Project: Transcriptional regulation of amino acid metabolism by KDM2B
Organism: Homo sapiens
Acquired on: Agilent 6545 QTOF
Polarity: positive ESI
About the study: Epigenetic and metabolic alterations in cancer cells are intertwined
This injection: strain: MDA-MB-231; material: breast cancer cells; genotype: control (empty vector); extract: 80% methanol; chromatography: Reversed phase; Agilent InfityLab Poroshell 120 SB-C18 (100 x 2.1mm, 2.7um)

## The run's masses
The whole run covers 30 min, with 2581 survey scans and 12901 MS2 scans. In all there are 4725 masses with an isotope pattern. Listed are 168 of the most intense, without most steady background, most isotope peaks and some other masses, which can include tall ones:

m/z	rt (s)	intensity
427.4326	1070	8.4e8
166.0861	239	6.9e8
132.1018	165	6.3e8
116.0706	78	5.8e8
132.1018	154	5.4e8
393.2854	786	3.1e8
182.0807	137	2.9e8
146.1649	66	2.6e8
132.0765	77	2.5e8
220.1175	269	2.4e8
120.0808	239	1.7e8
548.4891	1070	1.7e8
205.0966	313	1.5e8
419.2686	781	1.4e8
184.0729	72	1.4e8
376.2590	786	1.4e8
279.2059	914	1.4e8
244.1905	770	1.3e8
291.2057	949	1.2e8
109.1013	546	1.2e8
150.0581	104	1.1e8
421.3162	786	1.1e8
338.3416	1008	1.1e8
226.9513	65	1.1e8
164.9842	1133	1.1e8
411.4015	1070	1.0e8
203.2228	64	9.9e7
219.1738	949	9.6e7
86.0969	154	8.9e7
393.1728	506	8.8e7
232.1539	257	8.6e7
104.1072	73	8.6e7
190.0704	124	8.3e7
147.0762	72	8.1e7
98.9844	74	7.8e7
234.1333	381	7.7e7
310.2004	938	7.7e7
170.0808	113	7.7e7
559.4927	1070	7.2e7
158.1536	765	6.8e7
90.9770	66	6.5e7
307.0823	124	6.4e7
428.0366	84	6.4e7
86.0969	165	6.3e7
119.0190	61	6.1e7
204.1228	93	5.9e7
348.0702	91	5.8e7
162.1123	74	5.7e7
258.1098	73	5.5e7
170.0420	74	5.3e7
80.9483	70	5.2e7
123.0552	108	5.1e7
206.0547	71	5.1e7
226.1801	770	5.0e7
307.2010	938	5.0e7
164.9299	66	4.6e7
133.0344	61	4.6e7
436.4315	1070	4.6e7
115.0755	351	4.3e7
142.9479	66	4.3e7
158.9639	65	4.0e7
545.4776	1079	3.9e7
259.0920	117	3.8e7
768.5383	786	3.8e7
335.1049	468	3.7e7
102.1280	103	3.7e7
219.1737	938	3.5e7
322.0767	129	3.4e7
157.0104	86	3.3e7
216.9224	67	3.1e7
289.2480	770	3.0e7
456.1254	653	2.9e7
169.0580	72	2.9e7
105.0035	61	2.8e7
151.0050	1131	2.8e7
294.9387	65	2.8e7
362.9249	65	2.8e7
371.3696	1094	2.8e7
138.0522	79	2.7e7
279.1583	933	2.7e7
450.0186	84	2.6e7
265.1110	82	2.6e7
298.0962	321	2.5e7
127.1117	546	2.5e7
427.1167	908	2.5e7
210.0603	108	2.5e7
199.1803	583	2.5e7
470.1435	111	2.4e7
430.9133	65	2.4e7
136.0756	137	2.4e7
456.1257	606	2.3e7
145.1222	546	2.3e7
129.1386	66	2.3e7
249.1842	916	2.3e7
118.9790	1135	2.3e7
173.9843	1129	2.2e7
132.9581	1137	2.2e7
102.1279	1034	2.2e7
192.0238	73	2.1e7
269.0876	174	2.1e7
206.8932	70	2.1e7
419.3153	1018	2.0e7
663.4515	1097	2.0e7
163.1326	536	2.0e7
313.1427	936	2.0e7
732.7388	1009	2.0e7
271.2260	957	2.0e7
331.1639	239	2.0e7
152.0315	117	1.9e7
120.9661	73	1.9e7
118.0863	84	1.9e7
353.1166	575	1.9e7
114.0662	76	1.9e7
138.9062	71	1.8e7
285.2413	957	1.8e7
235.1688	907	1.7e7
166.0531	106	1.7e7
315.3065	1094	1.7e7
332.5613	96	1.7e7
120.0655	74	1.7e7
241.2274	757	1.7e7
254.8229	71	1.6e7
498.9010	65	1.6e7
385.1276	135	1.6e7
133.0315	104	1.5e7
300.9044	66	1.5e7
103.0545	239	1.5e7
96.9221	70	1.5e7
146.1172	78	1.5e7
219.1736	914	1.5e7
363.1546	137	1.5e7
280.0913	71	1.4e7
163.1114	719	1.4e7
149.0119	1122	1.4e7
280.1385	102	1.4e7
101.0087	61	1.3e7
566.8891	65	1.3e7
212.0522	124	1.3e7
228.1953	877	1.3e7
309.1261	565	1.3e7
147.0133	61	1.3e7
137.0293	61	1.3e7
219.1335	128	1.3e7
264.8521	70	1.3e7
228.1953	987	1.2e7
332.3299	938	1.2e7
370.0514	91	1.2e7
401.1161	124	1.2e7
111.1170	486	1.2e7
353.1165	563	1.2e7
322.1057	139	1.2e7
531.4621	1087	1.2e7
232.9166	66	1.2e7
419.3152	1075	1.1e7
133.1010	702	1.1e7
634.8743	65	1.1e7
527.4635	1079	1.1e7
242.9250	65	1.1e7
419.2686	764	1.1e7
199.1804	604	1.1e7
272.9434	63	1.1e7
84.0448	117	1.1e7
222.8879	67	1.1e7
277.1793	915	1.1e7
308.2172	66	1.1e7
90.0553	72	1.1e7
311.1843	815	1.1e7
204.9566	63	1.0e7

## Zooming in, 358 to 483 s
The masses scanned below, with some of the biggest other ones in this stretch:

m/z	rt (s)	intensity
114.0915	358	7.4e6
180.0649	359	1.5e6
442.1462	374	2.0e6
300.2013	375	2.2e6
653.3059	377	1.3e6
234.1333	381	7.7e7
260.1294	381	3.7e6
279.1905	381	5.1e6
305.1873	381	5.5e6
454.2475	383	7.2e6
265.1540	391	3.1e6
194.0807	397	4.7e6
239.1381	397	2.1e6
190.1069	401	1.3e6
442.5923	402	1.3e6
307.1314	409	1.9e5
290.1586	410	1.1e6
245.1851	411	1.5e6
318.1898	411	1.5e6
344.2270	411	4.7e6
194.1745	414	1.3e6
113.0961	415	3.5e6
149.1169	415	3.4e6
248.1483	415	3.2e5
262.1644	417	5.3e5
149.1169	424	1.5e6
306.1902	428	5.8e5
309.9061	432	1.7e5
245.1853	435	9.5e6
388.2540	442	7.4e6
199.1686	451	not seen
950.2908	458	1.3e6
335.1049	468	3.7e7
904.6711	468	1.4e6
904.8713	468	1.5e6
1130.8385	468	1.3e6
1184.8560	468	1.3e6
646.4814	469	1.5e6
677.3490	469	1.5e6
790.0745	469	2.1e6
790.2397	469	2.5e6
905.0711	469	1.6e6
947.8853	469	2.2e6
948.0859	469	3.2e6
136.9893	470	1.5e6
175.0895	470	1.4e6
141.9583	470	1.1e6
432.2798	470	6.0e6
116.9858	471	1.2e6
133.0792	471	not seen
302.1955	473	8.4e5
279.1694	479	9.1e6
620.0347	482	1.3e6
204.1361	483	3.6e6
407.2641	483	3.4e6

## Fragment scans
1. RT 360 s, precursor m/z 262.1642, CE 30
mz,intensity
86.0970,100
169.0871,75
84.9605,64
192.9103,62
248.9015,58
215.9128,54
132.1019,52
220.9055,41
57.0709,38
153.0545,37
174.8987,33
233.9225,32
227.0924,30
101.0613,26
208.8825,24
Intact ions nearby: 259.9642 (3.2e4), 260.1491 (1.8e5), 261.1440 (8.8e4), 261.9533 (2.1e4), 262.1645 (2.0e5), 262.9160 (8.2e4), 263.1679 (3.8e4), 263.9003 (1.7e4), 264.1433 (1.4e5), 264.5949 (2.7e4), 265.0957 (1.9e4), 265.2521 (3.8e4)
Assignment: Best ion formula, uncertain: C12H24NO5+.

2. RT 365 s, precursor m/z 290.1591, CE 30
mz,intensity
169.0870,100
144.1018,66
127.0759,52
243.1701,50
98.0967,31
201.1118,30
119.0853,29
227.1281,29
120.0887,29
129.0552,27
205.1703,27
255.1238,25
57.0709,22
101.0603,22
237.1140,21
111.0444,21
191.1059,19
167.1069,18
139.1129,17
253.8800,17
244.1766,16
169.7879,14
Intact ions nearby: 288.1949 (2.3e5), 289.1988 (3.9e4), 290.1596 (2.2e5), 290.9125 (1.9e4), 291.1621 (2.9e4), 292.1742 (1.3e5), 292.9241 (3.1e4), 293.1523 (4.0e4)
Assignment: Best ion formula, uncertain: C13H24NO6+.
Annotated peaks:
  57.0709 C4H9+
  98.0967 C6H12N+
  101.0603 C5H9O2+
  111.0444 C6H7O2+
  119.0853 C9H11+
  127.0759 C7H11O2+
  129.0552 C6H9O3+
  139.1129 C9H15O+
  144.1018 C7H14NO2+
  167.1069 C10H15O2+
  169.0870 C9H13O3+
  227.1281 C12H19O4+
  237.1140 C13H17O4+
  255.1238 C13H19O5+

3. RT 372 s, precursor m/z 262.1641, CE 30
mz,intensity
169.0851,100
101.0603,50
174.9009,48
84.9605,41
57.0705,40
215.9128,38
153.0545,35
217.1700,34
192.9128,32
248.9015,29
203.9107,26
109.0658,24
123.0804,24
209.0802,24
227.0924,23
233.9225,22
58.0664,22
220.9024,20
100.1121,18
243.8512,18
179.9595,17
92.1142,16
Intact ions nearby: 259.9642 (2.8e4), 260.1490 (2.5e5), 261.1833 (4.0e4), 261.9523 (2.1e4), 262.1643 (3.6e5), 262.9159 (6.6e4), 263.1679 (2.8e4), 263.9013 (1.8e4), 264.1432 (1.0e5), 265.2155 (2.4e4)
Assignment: Best ion formula, uncertain: C12H24NO5+.

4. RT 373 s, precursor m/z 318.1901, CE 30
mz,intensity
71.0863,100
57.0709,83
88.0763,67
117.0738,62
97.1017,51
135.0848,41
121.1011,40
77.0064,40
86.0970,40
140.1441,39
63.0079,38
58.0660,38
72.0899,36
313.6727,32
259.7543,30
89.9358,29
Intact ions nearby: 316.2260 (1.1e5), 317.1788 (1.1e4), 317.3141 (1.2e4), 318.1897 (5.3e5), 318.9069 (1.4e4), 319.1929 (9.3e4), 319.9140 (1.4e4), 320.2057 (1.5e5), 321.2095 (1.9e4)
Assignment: Best ion formula, uncertain: C15H28NO6+.
Annotated peaks:
  57.0709 C4H9+
  58.0660 C3H8N+
  63.0079 CH3O3+
  71.0863 C5H11+
  86.0970 C5H12N+
  88.0763 C4H10NO+
  97.1017 C7H13+
  121.1011 C9H13+
  140.1441 C9H18N+

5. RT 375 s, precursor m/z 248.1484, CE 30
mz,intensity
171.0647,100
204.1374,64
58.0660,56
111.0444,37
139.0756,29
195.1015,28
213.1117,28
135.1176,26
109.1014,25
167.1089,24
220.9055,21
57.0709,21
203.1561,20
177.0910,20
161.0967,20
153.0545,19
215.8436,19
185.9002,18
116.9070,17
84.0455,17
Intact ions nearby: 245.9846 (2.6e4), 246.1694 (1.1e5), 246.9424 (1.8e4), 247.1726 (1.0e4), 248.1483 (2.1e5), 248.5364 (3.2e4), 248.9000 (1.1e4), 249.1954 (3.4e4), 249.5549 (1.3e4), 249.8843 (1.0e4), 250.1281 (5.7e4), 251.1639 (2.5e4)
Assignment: The ion is C11H22NO5+. A better scan would help confirm this.

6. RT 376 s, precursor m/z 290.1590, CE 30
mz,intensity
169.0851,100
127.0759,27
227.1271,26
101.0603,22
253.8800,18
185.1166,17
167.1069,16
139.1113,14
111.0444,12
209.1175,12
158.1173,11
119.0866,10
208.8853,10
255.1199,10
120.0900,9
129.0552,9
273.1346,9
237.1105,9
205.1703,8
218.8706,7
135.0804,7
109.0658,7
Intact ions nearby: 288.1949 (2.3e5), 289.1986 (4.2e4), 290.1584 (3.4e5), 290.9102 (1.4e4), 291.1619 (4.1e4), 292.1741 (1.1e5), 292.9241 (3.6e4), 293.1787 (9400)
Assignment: The ion is C13H24NO6+. A better scan would help confirm this.

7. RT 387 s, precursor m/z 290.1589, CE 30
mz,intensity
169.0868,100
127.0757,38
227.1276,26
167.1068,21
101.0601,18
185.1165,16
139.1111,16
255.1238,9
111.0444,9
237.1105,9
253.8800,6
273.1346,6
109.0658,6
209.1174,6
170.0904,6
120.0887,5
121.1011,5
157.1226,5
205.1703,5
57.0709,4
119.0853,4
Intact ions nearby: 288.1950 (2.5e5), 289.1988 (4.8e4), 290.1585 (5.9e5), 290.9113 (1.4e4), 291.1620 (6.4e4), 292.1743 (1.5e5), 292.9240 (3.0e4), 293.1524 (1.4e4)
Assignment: C13H24NO6+; most likely C13H20O6 as [M+NH4]+. No structure assigned.
Ranked candidates for C13H20O6 [M+NH4]+:
  6,8-dioxotridecanedioic acid, O=C(O)CCCCC(=O)CC(=O)CCCCC(=O)O: 0.05
  CCC1CC(=O)OC(C)CC(=O)OC(C)CC(=O)O1: 0.03
  CC(C)(CC(=O)CC(=O)CC(C)(C)C(=O)O)C(=O)O (in silico): 0.03
  not listed: 0.89
Annotated peaks:
  57.0709 C4H9+
  101.0601 C5H9O2+
  109.0658 C7H9O+
  111.0444 C6H7O2+
  119.0853 C9H11+
  121.1011 C9H13+
  127.0757 C7H11O2+
  157.1226 C9H17O2+
  167.1068 C10H15O2+
  169.0868 C9H13O3+
  209.1174 C12H17O3+
  255.1238 C13H19O5+
  273.1346 C13H21O6+

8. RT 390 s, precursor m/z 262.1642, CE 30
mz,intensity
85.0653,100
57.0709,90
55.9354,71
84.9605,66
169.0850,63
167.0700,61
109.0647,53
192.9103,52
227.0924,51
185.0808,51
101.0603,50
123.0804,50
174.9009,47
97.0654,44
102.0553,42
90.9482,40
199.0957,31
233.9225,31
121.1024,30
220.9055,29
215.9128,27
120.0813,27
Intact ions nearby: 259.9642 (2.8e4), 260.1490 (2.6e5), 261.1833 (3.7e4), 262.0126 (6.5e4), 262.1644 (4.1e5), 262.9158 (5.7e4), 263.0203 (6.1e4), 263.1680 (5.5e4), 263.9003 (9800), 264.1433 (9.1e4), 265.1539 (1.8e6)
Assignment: The ion is C12H24NO5+.
Annotated peaks:
  57.0709 C4H9+
  85.0653 C5H9O+
  97.0654 C6H9O+
  101.0603 C5H9O2+
  109.0647 C7H9O+
  121.1024 C9H13+
  123.0804 C8H11O+
  167.0700 C9H11O3+
  185.0808 C9H13O4+

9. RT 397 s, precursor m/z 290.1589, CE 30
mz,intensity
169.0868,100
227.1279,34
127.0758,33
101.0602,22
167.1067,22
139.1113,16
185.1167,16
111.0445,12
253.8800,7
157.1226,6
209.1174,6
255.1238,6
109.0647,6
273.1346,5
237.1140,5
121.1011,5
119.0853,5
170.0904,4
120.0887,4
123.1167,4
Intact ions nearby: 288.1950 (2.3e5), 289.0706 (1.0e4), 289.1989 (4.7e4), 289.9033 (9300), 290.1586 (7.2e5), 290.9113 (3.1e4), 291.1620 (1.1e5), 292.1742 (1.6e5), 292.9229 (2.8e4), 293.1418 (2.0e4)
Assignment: The ion is C13H24NO6+.
Annotated peaks:
  101.0602 C5H9O2+
  109.0647 C7H9O+
  111.0445 C6H7O2+
  119.0853 C9H11+
  121.1011 C9H13+
  123.1167 C9H15+
  127.0758 C7H11O2+
  139.1113 C9H15O+
  157.1226 C9H17O2+
  167.1067 C10H15O2+
  169.0868 C9H13O3+
  209.1174 C12H17O3+
  227.1279 C12H19O4+
  237.1140 C13H17O4+
  255.1238 C13H19O5+
  273.1346 C13H21O6+

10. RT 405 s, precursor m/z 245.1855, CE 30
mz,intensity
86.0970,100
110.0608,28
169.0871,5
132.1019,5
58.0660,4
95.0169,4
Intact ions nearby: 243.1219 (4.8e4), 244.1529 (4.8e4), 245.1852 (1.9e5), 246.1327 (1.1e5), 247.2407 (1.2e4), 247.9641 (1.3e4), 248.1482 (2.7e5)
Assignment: C12H25N2O3+; most likely C12H24N2O3 as [M+H]+. No structure assigned.
Ranked candidates for C12H24N2O3 [M+H]+:
  Isoleucylisoleucine, CCC(C)C(N)C(=O)NC(C(=O)O)C(C)CC: 0.06
  Leucylleucine, CC(C)CC(N)C(=O)NC(CC(C)C)C(=O)O: 0.05
  H-Leu-Ile-OH, CCC(C)C(NC(=O)C(N)CC(C)C)C(=O)O: 0.05
  H-Ile-Leu-OH, CCC(C)C(N)C(=O)NC(CC(C)C)C(=O)O: 0.04
  not listed: 0.80
Annotated peaks:
  58.0660 C3H8N+
  86.0970 C5H12N+
  110.0608 C6H8NO+
  132.1019 C6H14NO2+

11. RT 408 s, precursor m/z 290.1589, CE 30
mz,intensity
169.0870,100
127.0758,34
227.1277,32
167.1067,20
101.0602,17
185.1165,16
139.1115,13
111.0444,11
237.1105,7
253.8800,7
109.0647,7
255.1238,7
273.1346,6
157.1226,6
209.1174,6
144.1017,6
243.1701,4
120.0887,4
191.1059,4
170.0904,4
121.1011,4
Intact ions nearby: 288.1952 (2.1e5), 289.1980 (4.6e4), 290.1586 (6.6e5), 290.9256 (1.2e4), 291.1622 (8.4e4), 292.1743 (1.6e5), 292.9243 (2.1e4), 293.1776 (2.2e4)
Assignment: C13H24NO6+; most likely C13H20O6 as [M+NH4]+. No structure assigned.
Ranked candidates for C13H20O6 [M+NH4]+:
  6,8-dioxotridecanedioic acid, O=C(O)CCCCC(=O)CC(=O)CCCCC(=O)O: 0.05
  CCC1CC(=O)OC(C)CC(=O)OC(C)CC(=O)O1: 0.03
  CC(C)(CC(=O)CC(=O)CC(C)(C)C(=O)O)C(=O)O (in silico): 0.03
  not listed: 0.89
Annotated peaks:
  101.0602 C5H9O2+
  109.0647 C7H9O+
  111.0444 C6H7O2+
  121.1011 C9H13+
  127.0758 C7H11O2+
  139.1115 C9H15O+
  157.1226 C9H17O2+
  167.1067 C10H15O2+
  169.0870 C9H13O3+
  209.1174 C12H17O3+
  227.1277 C12H19O4+
  255.1238 C13H19O5+
  273.1346 C13H21O6+

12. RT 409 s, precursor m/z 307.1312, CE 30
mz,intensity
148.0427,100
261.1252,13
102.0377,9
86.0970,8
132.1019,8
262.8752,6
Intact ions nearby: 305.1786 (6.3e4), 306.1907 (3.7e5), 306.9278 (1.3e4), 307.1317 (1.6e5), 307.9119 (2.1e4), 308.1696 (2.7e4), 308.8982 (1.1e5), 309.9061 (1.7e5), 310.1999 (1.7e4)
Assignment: C12H23N2O5S+; most likely C12H22N2O5S as [M+H]+. No structure assigned.
Annotated peaks:
  86.0970 C5H12N+
  102.0377 C4H8NS+
  132.1019 C6H14NO2+
  148.0427 C5H10NO2S+

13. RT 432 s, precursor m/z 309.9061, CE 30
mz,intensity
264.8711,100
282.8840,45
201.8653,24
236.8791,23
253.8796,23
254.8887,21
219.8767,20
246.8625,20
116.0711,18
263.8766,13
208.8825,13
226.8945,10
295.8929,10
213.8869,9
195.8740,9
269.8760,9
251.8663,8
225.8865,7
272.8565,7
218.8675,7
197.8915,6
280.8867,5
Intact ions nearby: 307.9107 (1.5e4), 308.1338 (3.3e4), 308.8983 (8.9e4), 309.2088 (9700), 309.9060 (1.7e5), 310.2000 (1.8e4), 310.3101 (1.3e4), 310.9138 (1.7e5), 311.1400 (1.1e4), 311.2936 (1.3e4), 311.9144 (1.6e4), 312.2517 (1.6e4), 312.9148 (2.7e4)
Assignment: Reads as inorganic or metal-containing ion.

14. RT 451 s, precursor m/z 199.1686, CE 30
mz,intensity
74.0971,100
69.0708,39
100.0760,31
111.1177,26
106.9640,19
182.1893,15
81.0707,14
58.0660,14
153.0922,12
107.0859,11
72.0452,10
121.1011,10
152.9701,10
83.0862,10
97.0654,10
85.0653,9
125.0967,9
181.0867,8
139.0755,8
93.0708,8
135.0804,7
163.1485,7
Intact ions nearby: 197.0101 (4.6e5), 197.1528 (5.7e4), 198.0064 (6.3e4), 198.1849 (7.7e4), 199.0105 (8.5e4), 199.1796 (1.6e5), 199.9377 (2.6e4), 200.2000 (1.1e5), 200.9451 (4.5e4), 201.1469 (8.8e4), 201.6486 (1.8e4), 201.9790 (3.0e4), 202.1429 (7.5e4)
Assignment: The ion is C12H23O2+. A better scan would help confirm this. Much of the strong signal is not assigned to this ion.

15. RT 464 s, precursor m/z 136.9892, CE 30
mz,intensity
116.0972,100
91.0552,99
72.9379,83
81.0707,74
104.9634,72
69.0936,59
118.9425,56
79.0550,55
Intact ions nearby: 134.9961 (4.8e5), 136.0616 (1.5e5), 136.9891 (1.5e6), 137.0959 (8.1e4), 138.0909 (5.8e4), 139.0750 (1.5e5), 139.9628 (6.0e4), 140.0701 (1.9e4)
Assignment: Likely iron adduct ion: FeC2H9O3+.

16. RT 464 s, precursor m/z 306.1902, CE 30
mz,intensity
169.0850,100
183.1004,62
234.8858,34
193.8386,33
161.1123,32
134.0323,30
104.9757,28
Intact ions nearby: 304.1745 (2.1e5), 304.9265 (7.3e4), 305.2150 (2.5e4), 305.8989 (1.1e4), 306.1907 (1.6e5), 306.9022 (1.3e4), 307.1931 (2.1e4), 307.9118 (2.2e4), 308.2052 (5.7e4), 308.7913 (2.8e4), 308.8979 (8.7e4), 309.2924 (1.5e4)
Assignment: Best ion formula, uncertain: C14H28NO6+. Another ion of the same compound would help confirm this. Much of the strong signal is not assigned to this ion.

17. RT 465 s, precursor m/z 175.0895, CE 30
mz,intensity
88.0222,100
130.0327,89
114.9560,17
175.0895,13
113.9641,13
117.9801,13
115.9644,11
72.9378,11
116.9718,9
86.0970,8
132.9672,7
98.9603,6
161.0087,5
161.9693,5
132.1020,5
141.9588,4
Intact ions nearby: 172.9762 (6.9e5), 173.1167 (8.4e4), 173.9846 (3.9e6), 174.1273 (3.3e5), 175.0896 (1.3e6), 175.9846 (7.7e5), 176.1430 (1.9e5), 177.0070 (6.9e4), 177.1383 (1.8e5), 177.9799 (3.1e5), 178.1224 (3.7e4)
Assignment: C7H15N2OS+; most likely C7H14N2OS as [M+H]+. No structure assigned.
Ranked candidates for C7H14N2OS [M+H]+:
  N,N-dimethylmorpholine-4-carbothioamide, CN(C)C(=S)N1CCOCC1: 0.36
  not listed: 0.64
Annotated peaks:
  86.0970 C5H12N+
  88.0222 C3H6NS+
  130.0327 C5H8NOS+
  175.0895 precursor

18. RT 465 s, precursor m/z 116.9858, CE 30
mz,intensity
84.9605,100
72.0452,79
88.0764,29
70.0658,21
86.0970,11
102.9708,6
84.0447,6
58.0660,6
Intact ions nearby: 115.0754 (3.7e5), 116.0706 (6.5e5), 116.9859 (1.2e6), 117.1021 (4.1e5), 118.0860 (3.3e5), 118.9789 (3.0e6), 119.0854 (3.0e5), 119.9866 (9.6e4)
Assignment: Neutral losses: CH4O to 84.9605.

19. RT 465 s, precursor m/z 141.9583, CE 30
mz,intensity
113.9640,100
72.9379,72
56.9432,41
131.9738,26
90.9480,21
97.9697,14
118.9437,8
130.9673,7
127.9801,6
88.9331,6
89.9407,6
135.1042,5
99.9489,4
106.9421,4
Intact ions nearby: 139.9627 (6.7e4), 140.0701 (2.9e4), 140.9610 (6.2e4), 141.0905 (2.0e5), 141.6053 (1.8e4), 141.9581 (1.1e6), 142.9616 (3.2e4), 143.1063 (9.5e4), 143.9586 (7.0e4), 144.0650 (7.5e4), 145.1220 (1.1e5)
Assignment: Reads as inorganic or metal-containing ion.

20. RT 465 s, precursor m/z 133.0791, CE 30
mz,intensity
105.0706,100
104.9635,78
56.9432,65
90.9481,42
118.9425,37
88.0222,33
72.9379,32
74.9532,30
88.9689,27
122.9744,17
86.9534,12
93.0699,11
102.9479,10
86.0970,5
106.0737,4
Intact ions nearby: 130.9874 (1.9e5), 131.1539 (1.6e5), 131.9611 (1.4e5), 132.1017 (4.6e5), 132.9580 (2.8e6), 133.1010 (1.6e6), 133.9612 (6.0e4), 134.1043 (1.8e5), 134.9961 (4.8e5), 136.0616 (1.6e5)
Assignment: Best ion formula, uncertain: C5H13N2S+. Much of the strong signal is not assigned to this ion.

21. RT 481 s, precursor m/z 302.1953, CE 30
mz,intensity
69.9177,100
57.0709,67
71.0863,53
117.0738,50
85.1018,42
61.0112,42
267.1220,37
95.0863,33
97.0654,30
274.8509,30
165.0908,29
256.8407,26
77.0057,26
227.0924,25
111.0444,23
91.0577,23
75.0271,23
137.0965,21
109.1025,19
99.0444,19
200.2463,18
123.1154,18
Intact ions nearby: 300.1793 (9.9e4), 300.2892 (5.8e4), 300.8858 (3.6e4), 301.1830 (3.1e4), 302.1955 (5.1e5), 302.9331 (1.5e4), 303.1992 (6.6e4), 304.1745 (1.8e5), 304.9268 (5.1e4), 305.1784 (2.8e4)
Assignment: Best ion formula, uncertain: C15H28NO5+.

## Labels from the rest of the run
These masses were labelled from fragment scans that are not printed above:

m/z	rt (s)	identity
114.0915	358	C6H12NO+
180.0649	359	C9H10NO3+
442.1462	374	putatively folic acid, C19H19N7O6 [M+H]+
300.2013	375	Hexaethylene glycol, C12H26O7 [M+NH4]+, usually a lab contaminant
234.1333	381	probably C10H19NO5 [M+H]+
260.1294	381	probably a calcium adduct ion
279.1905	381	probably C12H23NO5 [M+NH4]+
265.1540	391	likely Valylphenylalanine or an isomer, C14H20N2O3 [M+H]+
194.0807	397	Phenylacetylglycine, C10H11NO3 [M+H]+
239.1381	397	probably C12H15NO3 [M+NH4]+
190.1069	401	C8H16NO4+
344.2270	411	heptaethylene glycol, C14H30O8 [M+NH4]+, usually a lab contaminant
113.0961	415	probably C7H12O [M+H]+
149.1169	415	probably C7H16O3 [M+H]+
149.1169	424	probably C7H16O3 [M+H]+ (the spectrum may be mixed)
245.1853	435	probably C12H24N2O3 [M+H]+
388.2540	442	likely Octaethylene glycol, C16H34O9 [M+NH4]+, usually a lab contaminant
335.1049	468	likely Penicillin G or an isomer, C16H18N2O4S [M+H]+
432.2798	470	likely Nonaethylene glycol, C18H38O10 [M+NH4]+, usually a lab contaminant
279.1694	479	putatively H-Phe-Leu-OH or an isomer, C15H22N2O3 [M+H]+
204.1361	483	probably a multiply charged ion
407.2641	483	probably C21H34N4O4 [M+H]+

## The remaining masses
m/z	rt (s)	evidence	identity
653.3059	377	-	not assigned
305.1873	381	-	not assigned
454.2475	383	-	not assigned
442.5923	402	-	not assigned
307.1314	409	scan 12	probably C12H22N2O5S [M+H]+
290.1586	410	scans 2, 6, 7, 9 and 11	probably C13H20O6 [M+NH4]+
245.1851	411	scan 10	probably C12H24N2O3 [M+H]+
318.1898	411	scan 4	tentatively C15H28NO6+
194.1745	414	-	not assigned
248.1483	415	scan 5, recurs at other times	probably C11H22NO5+ (perhaps background, or a peak's tail)
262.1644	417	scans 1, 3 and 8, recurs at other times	tentatively C12H24NO5+ (perhaps background, or a peak's tail)
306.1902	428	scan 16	tentatively C14H28NO6+ (the spectrum may be mixed)
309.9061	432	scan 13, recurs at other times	probably an inorganic or metal-containing ion (perhaps background, or a peak's tail)
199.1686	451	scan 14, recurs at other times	probably C12H23O2+ (the spectrum may be mixed) (not in the survey scan, so doubtful) (perhaps background, or a peak's tail)
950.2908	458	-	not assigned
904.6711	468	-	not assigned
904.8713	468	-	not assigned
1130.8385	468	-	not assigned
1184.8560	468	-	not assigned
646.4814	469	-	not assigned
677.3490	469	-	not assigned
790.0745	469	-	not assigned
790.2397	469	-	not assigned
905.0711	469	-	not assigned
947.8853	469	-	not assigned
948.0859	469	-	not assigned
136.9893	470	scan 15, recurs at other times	probably an iron adduct ion (perhaps background, or a peak's tail)
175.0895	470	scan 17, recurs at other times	probably C7H14N2OS [M+H]+ (perhaps background, or a peak's tail)
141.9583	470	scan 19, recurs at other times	probably an inorganic or metal-containing ion (perhaps background, or a peak's tail)
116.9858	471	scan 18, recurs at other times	not assigned (perhaps background, or a peak's tail)
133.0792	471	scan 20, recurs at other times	tentatively C5H13N2S+ (the spectrum may be mixed) (not in the survey scan, so doubtful) (perhaps background, or a peak's tail)
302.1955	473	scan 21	tentatively C15H28NO5+
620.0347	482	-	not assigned